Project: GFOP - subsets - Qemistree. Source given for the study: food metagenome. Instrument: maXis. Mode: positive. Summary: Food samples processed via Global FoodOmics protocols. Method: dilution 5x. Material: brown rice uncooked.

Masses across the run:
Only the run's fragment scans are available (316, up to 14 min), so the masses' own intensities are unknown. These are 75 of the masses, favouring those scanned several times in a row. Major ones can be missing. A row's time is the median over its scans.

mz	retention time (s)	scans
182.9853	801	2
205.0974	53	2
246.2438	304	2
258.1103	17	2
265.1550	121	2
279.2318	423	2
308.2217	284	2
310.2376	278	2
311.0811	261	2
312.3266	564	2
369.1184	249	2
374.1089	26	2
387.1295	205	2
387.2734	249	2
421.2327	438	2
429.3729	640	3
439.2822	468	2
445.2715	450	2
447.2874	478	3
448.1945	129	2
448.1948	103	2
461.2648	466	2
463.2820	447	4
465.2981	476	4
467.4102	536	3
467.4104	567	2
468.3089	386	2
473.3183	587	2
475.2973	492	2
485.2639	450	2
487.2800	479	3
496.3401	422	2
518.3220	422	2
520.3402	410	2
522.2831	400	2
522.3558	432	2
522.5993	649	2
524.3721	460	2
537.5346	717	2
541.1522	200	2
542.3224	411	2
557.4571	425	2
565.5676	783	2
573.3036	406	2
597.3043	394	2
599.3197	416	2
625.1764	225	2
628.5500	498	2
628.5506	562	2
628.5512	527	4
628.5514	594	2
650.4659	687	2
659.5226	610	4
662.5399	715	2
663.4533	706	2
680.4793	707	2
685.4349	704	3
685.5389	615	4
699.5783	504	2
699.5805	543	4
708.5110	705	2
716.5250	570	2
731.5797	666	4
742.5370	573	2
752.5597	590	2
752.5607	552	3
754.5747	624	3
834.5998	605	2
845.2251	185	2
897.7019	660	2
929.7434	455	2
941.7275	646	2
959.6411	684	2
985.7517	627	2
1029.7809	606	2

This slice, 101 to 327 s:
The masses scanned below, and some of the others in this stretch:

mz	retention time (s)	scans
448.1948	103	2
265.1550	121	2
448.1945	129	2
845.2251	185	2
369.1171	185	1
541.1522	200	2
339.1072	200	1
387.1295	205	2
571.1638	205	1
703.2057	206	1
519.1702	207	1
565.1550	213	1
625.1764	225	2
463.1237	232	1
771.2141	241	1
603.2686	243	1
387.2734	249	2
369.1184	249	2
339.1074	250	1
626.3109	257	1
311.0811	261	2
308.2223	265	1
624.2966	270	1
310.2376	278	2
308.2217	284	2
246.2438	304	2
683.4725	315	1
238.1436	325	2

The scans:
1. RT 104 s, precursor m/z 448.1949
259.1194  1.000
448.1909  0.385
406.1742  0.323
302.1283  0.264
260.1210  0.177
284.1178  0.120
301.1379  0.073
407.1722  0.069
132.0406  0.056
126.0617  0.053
Tentatively NC1=NC2NCC(CNc3ccc(C(=O)NC(CCC(=O)O)C(=O)O)cc3)NC2C(=O)N1 (C19H25N7O6, [M+H]+). Likely class: Carboxylic acids and derivatives.
Peak formulas, by exact mass: 132.0406 = C3H6N3O3+; 259.1194 = C13H15N4O2+; 302.1283 = C17H14N6+•; 406.1742 = C18H24N5O6+; 448.1909 = C19H26N7O6+ (precursor)
Ranked candidates for C19H25N7O6 [M+H]+: NC1=NC2NCC(CNc3ccc(C(=O)NC(CCC(=O)O)C(=O)O)cc3)NC2C(=O)N1: 58%; something else: 42%

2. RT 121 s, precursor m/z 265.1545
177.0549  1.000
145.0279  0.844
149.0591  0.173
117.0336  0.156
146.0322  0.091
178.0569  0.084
Ion C14H21N2O3+, likely [M+H]+ of C14H20N2O3; structure open. A better scan would help confirm this.
Peak formulas, by exact mass: 117.0336 = C8H5O+; 145.0279 = C9H5O2+; 149.0591 = C9H9O2+; 177.0549 = C10H9O3+

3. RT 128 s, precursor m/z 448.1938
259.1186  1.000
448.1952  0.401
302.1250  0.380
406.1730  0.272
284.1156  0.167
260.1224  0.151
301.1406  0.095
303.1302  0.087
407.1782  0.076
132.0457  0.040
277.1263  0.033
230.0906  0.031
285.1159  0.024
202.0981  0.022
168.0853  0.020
Tentatively NC1=NC2NCC(CNc3ccc(C(=O)NC(CCC(=O)O)C(=O)O)cc3)NC2C(=O)N1 (C19H25N7O6, [M+H]+).
Peak formulas, by exact mass: 284.1156 = C14H14N5O2+; 302.1250 = C14H16N5O3+; 406.1730 = C18H24N5O6+; 448.1952 = C19H26N7O6+ (precursor)
Ranked candidates for C19H25N7O6 [M+H]+: NC1=NC2NCC(CNc3ccc(C(=O)NC(CCC(=O)O)C(=O)O)cc3)NC2C(=O)N1: 58%; something else: 42%

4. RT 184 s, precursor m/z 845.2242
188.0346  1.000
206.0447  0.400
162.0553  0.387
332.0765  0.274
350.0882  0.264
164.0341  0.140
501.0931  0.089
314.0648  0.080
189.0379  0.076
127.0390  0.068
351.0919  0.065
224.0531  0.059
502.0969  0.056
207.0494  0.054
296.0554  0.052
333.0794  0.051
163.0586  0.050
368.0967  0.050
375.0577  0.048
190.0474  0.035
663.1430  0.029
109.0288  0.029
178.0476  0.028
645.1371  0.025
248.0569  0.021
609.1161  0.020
Small ions: 164.0341 C8H6NO3+, 127.0390 C6H7O3+.

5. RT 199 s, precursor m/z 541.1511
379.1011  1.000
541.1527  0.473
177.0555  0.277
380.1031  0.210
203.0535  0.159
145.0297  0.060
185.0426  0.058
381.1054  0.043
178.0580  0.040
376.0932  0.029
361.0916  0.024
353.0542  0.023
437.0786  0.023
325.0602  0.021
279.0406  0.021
Ion C22H30NaO14+, likely [M+Na]+ of C22H30O14; structure open.
Peak formulas, by exact mass: 145.0297 = C9H5O2+; 177.0555 = C10H9O3+; 185.0426 = C6H10NaO5+; 203.0535 = C6H12NaO6+; 379.1011 = C16H20NaO9+; 541.1527 = C22H30NaO14+ (precursor)
Ranked candidates for C22H30O14 [M+Na]+: Arillatose B, COc1cc(C=CC(=O)OCC2OC(OC3(CO)OC(CO)C(O)C3O)C(O)C(O)C2O)ccc1O: 17%; COc1cc(C=CC(=O)OCC2OC(CO)(OC3OC(CO)C(O)C(O)C3O)C(O)C2O)ccc1O: 6%; Sibiricose A5, COc1cc(C=CC(=O)OC2C(O)C(CO)OC2(CO)OC2OC(CO)C(O)C(O)C2O)ccc1O: 5%; something else: 72%

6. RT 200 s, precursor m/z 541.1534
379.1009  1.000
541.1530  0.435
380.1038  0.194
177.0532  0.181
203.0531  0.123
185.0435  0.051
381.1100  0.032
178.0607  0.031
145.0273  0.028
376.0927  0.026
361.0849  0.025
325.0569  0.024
Ion C22H30NaO14+, likely [M+Na]+ of C22H30O14; structure open. Likely class: Cinnamic acids and derivatives.
Peak formulas, by exact mass: 177.0532 = C8H10NaO3+; 203.0531 = C6H12NaO6+; 379.1009 = C16H20NaO9+; 541.1530 = C22H30NaO14+ (precursor)
Ranked candidates for C22H30O14 [M+Na]+: Arillatose B, COc1cc(C=CC(=O)OCC2OC(OC3(CO)OC(CO)C(O)C3O)C(O)C(O)C2O)ccc1O: 17%; COc1cc(C=CC(=O)OCC2OC(CO)(OC3OC(CO)C(O)C(O)C3O)C(O)C2O)ccc1O: 6%; Sibiricose A5, COc1cc(C=CC(=O)OC2C(O)C(CO)OC2(CO)OC2OC(CO)C(O)C(O)C2O)ccc1O: 5%; something else: 72%

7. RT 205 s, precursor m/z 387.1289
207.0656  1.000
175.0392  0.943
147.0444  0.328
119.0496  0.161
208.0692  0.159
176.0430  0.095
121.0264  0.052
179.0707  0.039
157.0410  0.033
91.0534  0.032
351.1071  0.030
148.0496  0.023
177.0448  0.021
Ion C17H23O10+, likely [M+H]+ of C17H22O10; structure open.
Peak formulas, by exact mass: 119.0496 = C8H7O+; 147.0444 = C9H7O2+; 175.0392 = C10H7O3+; 207.0656 = C11H11O4+
Ranked candidates for C17H22O10 [M+H]+: COc1cc(C=CC(=O)OCC2OC(O)C(O)C(O)C2O)cc(OC)c1O: 11%; Sinapoylhexoside, COc1cc(C=CC(=O)OC2OC(CO)C(O)C(O)C2O)cc(OC)c1O: 10%; something else: 79%

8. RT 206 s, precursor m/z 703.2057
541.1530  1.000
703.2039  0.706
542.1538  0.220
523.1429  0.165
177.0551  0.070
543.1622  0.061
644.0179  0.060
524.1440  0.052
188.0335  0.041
[M+Na]+ of C28H40O19; a weak lead is COc1cc(C=CC(=O)OCC2OC(OC3(CO)OC(CO)C(O)C3O)C(O)C(O)C2OC2OC(CO)C(O)C(O)C2O)ccc1O or something close to it. Likely class: Organooxygen compounds.
Peak formulas, by exact mass: 177.0551 = C10H9O3+; 523.1429 = C22H28NaO13+; 541.1530 = C22H30NaO14+; 703.2039 = C28H40NaO19+ (precursor)

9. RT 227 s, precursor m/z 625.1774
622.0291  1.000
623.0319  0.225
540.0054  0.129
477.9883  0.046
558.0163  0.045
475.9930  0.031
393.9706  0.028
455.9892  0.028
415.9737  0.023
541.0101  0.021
Composition C28H33O16+; not identified further. Much of the strong signal is not assigned to this ion.

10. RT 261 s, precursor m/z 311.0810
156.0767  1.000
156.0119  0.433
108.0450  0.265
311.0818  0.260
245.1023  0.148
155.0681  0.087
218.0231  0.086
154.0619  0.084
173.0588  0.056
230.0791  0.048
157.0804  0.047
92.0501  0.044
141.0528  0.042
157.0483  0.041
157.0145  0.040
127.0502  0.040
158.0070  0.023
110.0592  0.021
Likely Sulfadimethoxine, COc1cc(NS(=O)(=O)c2ccc(N)cc2)nc(OC)n1 (C12H14N4O4S, [M+H]+).
Peak formulas, by exact mass: 92.0501 = C6H6N+; 108.0450 = C6H6NO+; 154.0619 = C6H8N3O2+; 156.0119 = C6H6NO2S+; 156.0767 = C6H10N3O2+; 218.0231 = C6H8N3O4S+; 311.0818 = C12H15N4O4S+ (precursor)
Ranked candidates for C12H14N4O4S [M+H]+: Sulfadimethoxine, COc1cc(NS(=O)(=O)c2ccc(N)cc2)nc(OC)n1: 79%; sulphamoprine, COc1cc(OC)nc(NS(=O)(=O)c2ccc(N)cc2)n1: 9%; Sulfadoxine, COc1ncnc(NS(=O)(=O)c2ccc(N)cc2)c1OC: 5%; something else: 7%

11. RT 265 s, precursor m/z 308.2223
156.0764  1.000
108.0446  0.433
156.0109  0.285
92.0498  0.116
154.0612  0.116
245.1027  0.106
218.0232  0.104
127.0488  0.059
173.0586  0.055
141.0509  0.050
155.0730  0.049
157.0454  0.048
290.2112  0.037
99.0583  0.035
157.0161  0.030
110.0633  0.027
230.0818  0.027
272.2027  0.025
Ion formula probably C18H30NO3+. The call may need more than this one scan. Much of the strong signal is not assigned to this ion.

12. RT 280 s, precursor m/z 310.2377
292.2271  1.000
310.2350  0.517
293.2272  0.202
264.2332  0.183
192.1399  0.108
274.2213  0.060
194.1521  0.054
Mass differences fit H2O to 292.2271, CH2O2 to 264.2332. Candidate ion formulas, none certain: C18H32NO3+, score 0.96. If right, neutral C18H31NO3, [M+H]+. Assuming C18H32NO3+: fragment formulas: 292.2271 C18H30NO2+, 264.2332 C17H30NO+.

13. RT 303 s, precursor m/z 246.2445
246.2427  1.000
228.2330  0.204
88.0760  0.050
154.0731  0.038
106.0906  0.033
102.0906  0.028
Mass differences fit H2O to 228.2330. Small ions: 88.0760 C4H10NO+.

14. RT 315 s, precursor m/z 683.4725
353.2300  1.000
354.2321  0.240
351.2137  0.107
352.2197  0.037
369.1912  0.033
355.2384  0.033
Ion formula probably C36H68NaO10+.
Peak formulas, by exact mass: 351.2137 = C18H32NaO5+; 353.2300 = C18H34NaO5+

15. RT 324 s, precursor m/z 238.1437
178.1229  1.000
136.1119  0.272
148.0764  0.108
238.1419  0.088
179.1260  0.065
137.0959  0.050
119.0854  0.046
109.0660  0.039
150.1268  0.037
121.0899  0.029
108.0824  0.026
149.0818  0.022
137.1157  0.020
Ion C13H20NO3+, likely [M+H]+ of C13H19NO3; structure open.
Peak formulas, by exact mass: 119.0854 = C9H11+; 136.1119 = C9H14N+; 137.0959 = C9H13O+; 148.0764 = C9H10NO+; 178.1229 = C11H16NO+; 238.1419 = C13H20NO3+ (precursor)

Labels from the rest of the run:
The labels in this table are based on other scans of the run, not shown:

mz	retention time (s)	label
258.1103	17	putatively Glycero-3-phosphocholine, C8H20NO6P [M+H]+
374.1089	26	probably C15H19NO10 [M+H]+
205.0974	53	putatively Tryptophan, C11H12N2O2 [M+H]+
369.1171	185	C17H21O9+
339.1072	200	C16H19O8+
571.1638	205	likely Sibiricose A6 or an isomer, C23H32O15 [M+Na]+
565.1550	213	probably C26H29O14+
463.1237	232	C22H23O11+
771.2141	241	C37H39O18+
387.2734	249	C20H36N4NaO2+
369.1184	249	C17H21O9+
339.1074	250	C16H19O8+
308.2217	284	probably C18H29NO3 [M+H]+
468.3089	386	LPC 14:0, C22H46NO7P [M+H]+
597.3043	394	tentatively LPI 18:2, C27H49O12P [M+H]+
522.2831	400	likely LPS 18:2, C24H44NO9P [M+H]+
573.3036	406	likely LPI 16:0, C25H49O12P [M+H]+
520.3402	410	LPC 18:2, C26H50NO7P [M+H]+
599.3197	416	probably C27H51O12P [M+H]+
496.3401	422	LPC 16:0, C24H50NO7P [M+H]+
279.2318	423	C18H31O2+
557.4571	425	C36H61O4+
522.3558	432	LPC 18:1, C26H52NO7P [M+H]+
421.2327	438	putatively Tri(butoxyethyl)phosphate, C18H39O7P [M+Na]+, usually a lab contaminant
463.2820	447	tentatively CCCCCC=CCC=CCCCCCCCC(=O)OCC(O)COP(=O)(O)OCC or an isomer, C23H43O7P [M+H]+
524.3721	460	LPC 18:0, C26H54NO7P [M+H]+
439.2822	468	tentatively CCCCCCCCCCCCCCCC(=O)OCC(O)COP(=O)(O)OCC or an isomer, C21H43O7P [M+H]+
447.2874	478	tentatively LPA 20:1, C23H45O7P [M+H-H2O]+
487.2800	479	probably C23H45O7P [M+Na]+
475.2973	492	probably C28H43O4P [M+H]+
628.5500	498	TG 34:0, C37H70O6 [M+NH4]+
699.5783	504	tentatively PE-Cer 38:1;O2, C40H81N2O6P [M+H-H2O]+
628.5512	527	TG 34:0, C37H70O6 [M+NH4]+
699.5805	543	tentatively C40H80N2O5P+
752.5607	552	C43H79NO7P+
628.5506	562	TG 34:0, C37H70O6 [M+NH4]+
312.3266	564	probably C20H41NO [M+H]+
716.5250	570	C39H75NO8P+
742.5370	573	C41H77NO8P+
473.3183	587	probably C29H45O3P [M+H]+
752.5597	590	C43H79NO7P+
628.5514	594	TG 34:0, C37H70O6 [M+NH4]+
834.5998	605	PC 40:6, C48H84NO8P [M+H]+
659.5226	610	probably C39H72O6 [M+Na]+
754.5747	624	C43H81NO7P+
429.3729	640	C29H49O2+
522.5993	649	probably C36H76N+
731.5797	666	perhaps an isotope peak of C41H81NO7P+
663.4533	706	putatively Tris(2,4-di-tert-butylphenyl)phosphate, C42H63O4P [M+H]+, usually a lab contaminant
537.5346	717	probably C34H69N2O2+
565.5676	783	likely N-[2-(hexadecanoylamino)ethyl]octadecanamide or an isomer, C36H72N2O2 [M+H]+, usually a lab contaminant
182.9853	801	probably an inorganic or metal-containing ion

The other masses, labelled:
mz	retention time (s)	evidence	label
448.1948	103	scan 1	tentatively NC1=NC2NCC(CNc3ccc(C(=O)NC(CCC(=O)O)C(=O)O)cc3)NC2C(=O)N1, C19H25N7O6 [M+H]+
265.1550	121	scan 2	probably C14H20N2O3 [M+H]+
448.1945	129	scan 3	tentatively NC1=NC2NCC(CNc3ccc(C(=O)NC(CCC(=O)O)C(=O)O)cc3)NC2C(=O)N1, C19H25N7O6 [M+H]+
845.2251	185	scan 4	unlabelled
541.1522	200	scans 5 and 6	probably C22H30O14 [M+Na]+
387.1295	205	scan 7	probably C17H22O10 [M+H]+
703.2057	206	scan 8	tentatively COc1cc(C=CC(=O)OCC2OC(OC3(CO)OC(CO)C(O)C3O)C(O)C(O)C2OC2OC(CO)C(O)C(O)C2O)ccc1O or an isomer, C28H40O19 [M+Na]+
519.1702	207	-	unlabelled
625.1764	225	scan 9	probably C28H33O16+ (the spectrum may be mixed)
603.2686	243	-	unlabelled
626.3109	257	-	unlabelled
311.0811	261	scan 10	likely Sulfadimethoxine, C12H14N4O4S [M+H]+, often an added standard
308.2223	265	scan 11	tentatively C18H30NO3+ (the spectrum may be mixed)
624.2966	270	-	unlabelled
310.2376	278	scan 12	unlabelled
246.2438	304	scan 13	unlabelled
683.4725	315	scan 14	tentatively C36H68NaO10+
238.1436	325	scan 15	probably C13H19NO3 [M+H]+
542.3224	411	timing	probably [M+Na]+ of the molecule that gives 520.3402 (LPC 18:2)
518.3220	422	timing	probably [M+Na]+ of the molecule that gives 496.3401 (LPC 16:0)
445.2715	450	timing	probably [M+H-H2O]+ of the molecule that gives 463.2820 (tentatively CCCCCC=CCC=CCCCCCCCC(=O)OCC(O)COP(=O)(O)OCC or an isomer)
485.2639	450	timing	probably [M+Na]+ of the molecule that gives 463.2820 (tentatively CCCCCC=CCC=CCCCCCCCC(=O)OCC(O)COP(=O)(O)OCC or an isomer)
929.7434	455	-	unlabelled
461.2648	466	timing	probably [M+Na]+ of the molecule that gives 439.2822 (tentatively CCCCCCCCCCCCCCCC(=O)OCC(O)COP(=O)(O)OCC or an isomer)
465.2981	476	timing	probably [M+H]+ of the molecule that gives 447.2874 (tentatively LPA 20:1)
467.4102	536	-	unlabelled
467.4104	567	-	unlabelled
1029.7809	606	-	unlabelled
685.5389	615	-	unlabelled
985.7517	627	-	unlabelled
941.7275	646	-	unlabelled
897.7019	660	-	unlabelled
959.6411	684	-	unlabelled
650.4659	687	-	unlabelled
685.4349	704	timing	probably [M+Na]+ of the molecule that gives 663.4533 (putatively Tris(2,4-di-tert-butylphenyl)phosphate), usually a lab contaminant
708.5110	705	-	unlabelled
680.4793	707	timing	probably [M+NH4]+ of the molecule that gives 663.4533 (putatively Tris(2,4-di-tert-butylphenyl)phosphate), usually a lab contaminant
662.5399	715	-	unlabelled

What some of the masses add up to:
- At 410 s, 2 masses probably come from one molecule, LPC 18:2 (C26H50NO7P): 520.3402 [M+H]+ and 542.3224 [M+Na]+.
- At 422 s, 2 masses probably come from one molecule, LPC 16:0 (C24H50NO7P): 496.3401 [M+H]+ and 518.3220 [M+Na]+.
- At 447 s, 3 masses probably come from one molecule, tentatively CCCCCC=CCC=CCCCCCCCC(=O)OCC(O)COP(=O)(O)OCC or an isomer (C23H43O7P): 463.2820 [M+H]+, 485.2639 [M+Na]+ and 445.2715 [M+H-H2O]+.
- At 468 s, 2 masses probably come from one molecule, tentatively CCCCCCCCCCCCCCCC(=O)OCC(O)COP(=O)(O)OCC or an isomer (C21H43O7P): 439.2822 [M+H]+ and 461.2648 [M+Na]+.
- At 478 s, 2 masses probably come from one molecule, tentatively LPA 20:1 (C23H45O7P): 447.2874 [M+H-H2O]+ and 465.2981 [M+H]+.
- At 706 s, 3 masses probably come from one molecule, putatively Tris(2,4-di-tert-butylphenyl)phosphate (C42H63O4P), usually a lab contaminant: 663.4533 [M+H]+, 685.4349 [M+Na]+ and 680.4793 [M+NH4]+.